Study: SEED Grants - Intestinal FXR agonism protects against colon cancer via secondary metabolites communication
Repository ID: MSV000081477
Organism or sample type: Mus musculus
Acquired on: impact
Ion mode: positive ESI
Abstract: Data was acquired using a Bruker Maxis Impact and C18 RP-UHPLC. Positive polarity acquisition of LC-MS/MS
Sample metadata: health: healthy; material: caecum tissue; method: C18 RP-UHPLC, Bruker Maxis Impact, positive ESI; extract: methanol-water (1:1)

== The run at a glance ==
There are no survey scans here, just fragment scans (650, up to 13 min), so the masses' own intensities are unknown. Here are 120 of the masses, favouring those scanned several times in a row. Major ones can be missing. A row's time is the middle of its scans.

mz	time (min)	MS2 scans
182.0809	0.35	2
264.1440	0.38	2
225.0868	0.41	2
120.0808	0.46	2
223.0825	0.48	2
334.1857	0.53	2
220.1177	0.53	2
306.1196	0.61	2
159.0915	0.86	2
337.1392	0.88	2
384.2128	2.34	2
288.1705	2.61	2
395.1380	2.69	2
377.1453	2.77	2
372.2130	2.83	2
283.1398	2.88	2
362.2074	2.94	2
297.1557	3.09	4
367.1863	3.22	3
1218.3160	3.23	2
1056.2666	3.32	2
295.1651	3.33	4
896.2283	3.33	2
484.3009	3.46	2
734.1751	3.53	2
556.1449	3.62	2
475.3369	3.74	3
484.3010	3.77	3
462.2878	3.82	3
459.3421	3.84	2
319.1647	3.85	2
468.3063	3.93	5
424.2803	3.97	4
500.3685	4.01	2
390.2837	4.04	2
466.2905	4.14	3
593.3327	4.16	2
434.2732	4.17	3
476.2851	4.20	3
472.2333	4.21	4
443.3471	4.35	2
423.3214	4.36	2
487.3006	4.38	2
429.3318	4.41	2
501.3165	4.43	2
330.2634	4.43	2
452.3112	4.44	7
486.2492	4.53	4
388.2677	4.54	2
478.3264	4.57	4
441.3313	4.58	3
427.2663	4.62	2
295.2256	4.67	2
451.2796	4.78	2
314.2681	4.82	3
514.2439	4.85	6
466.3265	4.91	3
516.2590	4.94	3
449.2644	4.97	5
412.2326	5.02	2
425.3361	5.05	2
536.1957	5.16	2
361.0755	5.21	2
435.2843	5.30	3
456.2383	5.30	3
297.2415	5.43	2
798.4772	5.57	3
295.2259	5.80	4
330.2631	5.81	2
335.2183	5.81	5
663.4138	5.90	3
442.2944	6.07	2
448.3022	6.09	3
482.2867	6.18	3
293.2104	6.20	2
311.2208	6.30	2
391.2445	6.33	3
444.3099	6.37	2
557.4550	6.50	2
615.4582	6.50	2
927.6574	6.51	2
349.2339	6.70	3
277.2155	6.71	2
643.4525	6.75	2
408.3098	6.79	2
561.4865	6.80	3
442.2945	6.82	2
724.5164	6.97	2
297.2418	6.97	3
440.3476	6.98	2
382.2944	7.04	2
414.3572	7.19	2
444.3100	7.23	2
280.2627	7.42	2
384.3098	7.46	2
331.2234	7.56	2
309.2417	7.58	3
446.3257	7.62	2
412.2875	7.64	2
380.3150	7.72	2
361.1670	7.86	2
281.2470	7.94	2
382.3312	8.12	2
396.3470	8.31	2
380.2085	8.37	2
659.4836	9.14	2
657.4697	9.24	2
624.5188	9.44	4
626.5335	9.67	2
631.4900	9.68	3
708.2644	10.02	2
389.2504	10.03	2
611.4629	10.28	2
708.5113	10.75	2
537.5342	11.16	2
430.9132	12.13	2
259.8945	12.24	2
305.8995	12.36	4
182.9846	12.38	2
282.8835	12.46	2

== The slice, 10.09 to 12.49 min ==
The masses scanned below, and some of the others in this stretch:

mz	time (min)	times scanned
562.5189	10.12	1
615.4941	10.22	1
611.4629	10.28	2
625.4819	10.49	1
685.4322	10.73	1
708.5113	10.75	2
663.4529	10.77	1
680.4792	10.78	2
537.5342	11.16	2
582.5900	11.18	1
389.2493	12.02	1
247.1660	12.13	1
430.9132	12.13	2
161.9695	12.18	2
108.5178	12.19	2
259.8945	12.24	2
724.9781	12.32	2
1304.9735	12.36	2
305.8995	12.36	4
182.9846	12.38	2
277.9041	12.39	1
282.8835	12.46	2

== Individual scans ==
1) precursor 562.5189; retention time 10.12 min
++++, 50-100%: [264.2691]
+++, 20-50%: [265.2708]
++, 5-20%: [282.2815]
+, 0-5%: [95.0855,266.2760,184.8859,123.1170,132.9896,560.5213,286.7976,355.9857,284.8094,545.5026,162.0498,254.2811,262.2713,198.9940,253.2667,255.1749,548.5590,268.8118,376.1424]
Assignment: Tentative composition C36H68NO3+. This ion alone may not settle the call. (p = 0.77).
Assigned peaks: 95.0855 C7H11+ | 264.2691 C18H34N+

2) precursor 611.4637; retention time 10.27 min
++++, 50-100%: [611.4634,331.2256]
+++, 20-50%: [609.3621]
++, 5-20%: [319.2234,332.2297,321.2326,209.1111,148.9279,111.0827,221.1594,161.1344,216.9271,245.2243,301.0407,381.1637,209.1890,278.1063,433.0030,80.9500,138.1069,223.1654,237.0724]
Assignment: Tentative composition C39H63O5+. A better scan would help confirm this.

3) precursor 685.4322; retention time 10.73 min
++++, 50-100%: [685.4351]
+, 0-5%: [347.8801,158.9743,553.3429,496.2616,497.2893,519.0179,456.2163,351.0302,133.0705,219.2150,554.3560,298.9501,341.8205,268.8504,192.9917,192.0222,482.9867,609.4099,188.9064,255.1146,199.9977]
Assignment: Tentative composition C42H63NaO4P+. A better scan would help confirm this.

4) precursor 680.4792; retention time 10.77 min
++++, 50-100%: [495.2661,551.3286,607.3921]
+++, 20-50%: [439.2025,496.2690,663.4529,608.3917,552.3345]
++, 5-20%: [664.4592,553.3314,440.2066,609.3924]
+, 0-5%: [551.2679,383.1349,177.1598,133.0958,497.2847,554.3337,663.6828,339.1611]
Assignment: [M+NH4]+ of C42H63O4P, probably Tris(2,4-di-tert-butylphenyl)phosphate, CC(C)(C)c1ccc(OP(=O)(Oc2ccc(C(C)(C)C)cc2C(C)(C)C)Oc2ccc(C(C)(C)C)cc2C(C)(C)C)c(C(C)(C)C)c1. (p = 0.80). Likely class: Organic phosphoric acids and derivatives.
Assigned peaks: 439.2025 C26H32O4P+ | 495.2661 C30H40O4P+ (C12H27N lost) | 551.3286 C34H48O4P+ (C8H19N lost) | 607.3921 C38H56O4P+ (C4H11N lost) | 663.4529 C42H64O4P+ (NH3 lost) | 664.4592 C42H65O4P+•
Structure candidates for C42H63O4P [M+NH4]+, most likely first: Tris(2,4-di-tert-butylphenyl)phosphate, CC(C)(C)c1ccc(OP(=O)(Oc2ccc(C(C)(C)C)cc2C(C)(C)C)Oc2ccc(C(C)(C)C)cc2C(C)(C)C)c(C(C)(C)C)c1 (80%) | something else (20%)

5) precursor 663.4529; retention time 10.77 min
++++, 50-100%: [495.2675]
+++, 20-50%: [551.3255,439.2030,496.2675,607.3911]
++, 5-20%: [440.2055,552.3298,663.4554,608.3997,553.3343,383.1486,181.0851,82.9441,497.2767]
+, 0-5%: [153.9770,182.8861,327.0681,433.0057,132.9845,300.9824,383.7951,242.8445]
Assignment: Appears at about the same time as scan 4, and together they fit one molecule, C42H63O4P, as [M+NH4]+ there and [M+H]+ here. The ion is then C42H64O4P+.

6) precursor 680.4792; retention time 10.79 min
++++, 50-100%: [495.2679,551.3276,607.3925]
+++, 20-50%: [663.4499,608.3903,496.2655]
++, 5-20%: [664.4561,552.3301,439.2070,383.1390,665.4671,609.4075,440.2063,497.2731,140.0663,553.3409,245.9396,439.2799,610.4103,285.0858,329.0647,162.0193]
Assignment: Tentative composition C42H67NO4P+.

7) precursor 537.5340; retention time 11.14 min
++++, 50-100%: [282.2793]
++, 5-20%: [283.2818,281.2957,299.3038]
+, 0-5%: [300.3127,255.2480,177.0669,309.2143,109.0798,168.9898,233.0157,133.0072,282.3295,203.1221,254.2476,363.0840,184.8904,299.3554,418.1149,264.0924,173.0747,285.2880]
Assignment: C34H69N2O2+; most likely C34H68N2O2 as [M+H]+. No structure assigned. A better scan would help confirm this. (p = 0.93).
Assigned peaks: 281.2957 C18H37N2+ | 282.2793 C18H36NO+
Structure candidates for C34H68N2O2 [M+H]+, most likely first: N-[2-(hexadecanoylamino)ethyl]hexadecanamide, CCCCCCCCCCCCCCCC(=O)NCCNC(=O)CCCCCCCCCCCCCCC (45%) | something else (55%)

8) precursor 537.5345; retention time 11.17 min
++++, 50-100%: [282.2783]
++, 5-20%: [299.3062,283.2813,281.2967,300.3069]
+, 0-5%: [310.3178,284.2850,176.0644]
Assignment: C34H69N2O2+; most likely C34H68N2O2 as [M+H]+. No structure assigned. A better scan would help confirm this. (p = 0.93).
Assigned peaks: 282.2783 C18H36NO+ | 299.3062 C18H39N2O+
Structure candidates for C34H68N2O2 [M+H]+, most likely first: N-[2-(hexadecanoylamino)ethyl]hexadecanamide, CCCCCCCCCCCCCCCC(=O)NCCNC(=O)CCCCCCCCCCCCCCC (45%) | something else (55%)

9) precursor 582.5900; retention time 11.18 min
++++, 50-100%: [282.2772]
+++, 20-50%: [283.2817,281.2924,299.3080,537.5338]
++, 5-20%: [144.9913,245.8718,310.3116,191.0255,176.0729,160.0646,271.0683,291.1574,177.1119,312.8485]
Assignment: Tentative composition C36H76N3O2+. A better scan would help confirm this.

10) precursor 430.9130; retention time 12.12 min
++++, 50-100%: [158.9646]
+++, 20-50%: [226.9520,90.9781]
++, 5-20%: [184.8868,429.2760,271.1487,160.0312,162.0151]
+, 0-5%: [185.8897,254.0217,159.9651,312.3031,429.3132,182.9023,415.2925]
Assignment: Reads as salt cluster ion. (p = 0.84)

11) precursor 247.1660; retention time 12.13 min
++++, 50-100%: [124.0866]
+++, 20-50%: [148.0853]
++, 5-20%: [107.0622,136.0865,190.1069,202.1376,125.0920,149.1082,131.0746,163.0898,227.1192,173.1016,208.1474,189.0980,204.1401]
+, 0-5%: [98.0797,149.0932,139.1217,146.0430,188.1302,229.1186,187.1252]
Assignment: Tentative composition C12H19N6+. (p = 0.84).
Assigned peaks: 124.0866 C6H10N3+ (C6H9N3 lost) | 136.0865 C7H10N3+ (C5H9N3 lost) | 149.1082 C9H13N2+ (C3H6N4 lost)

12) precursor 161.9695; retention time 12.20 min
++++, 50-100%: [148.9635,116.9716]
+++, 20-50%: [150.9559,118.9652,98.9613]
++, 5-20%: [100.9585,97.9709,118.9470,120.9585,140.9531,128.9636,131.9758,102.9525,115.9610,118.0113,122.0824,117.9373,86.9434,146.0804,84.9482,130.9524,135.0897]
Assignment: Reads as inorganic or metal-containing ion. (p = 0.80)

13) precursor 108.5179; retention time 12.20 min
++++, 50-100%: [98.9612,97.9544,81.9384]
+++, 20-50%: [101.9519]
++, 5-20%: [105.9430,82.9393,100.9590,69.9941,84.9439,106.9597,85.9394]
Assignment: Reads as inorganic or metal-containing ion. (p = 0.80)

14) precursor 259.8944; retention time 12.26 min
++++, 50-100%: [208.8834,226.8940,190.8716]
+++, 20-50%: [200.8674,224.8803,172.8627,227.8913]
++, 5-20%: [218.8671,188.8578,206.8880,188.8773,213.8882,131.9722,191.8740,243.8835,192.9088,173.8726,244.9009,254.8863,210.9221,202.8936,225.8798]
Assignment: Reads as inorganic or metal-containing ion. (p = 0.80)

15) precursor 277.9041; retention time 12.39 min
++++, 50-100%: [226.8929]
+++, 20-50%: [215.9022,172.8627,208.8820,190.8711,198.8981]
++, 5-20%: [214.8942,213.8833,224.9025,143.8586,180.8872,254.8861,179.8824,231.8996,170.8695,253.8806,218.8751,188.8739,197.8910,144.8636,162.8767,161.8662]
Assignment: Reads as inorganic or metal-containing ion. (p = 0.80)

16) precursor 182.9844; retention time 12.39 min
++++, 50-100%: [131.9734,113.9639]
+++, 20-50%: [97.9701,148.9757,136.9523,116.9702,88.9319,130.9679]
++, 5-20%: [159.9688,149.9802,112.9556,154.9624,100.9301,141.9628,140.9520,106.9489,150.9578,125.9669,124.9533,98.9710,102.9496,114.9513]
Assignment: Reads as inorganic or metal-containing ion. (p = 0.80)

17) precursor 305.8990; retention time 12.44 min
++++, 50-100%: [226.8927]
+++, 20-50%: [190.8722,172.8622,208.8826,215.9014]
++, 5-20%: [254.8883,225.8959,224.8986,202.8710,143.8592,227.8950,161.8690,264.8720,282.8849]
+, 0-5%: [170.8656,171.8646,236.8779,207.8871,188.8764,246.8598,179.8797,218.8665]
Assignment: Reads as inorganic or metal-containing ion. (p = 0.80)

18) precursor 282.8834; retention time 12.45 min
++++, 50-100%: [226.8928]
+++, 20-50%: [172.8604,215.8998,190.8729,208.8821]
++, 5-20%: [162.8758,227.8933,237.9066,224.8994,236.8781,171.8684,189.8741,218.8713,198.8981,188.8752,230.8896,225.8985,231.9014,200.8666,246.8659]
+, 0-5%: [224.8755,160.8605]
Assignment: Reads as inorganic or metal-containing ion. (p = 0.80)

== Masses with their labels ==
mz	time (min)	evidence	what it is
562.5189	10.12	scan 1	tentatively C36H68NO3+
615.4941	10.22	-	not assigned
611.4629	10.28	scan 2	tentatively C39H63O5+
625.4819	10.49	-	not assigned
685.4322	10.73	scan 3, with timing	probably [M+Na]+ of the molecule that gives 680.4792 (likely Tris(2,4-di-tert-butylphenyl)phosphate), usually a lab contaminant
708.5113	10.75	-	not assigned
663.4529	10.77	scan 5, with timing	probably [M+H]+ of the molecule that gives 680.4792 (likely Tris(2,4-di-tert-butylphenyl)phosphate), usually a lab contaminant
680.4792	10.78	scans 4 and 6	likely Tris(2,4-di-tert-butylphenyl)phosphate, C42H63O4P [M+NH4]+, usually a lab contaminant
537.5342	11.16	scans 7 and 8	probably C34H68N2O2 [M+H]+
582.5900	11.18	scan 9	tentatively C36H76N3O2+
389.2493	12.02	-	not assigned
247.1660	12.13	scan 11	tentatively C12H19N6+
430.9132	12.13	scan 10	probably a salt cluster ion
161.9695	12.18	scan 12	probably an inorganic or metal-containing ion
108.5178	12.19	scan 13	probably an inorganic or metal-containing ion
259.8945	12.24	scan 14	probably an inorganic or metal-containing ion
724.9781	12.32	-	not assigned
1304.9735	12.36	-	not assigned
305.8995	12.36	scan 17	probably an inorganic or metal-containing ion
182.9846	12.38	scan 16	probably an inorganic or metal-containing ion
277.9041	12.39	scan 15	probably an inorganic or metal-containing ion
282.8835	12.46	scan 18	probably an inorganic or metal-containing ion

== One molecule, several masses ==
- At 10.78 min, 3 masses probably come from one molecule, likely Tris(2,4-di-tert-butylphenyl)phosphate (C42H63O4P), usually a lab contaminant: 680.4792 [M+NH4]+, 663.4529 [M+H]+ and 685.4322 [M+Na]+.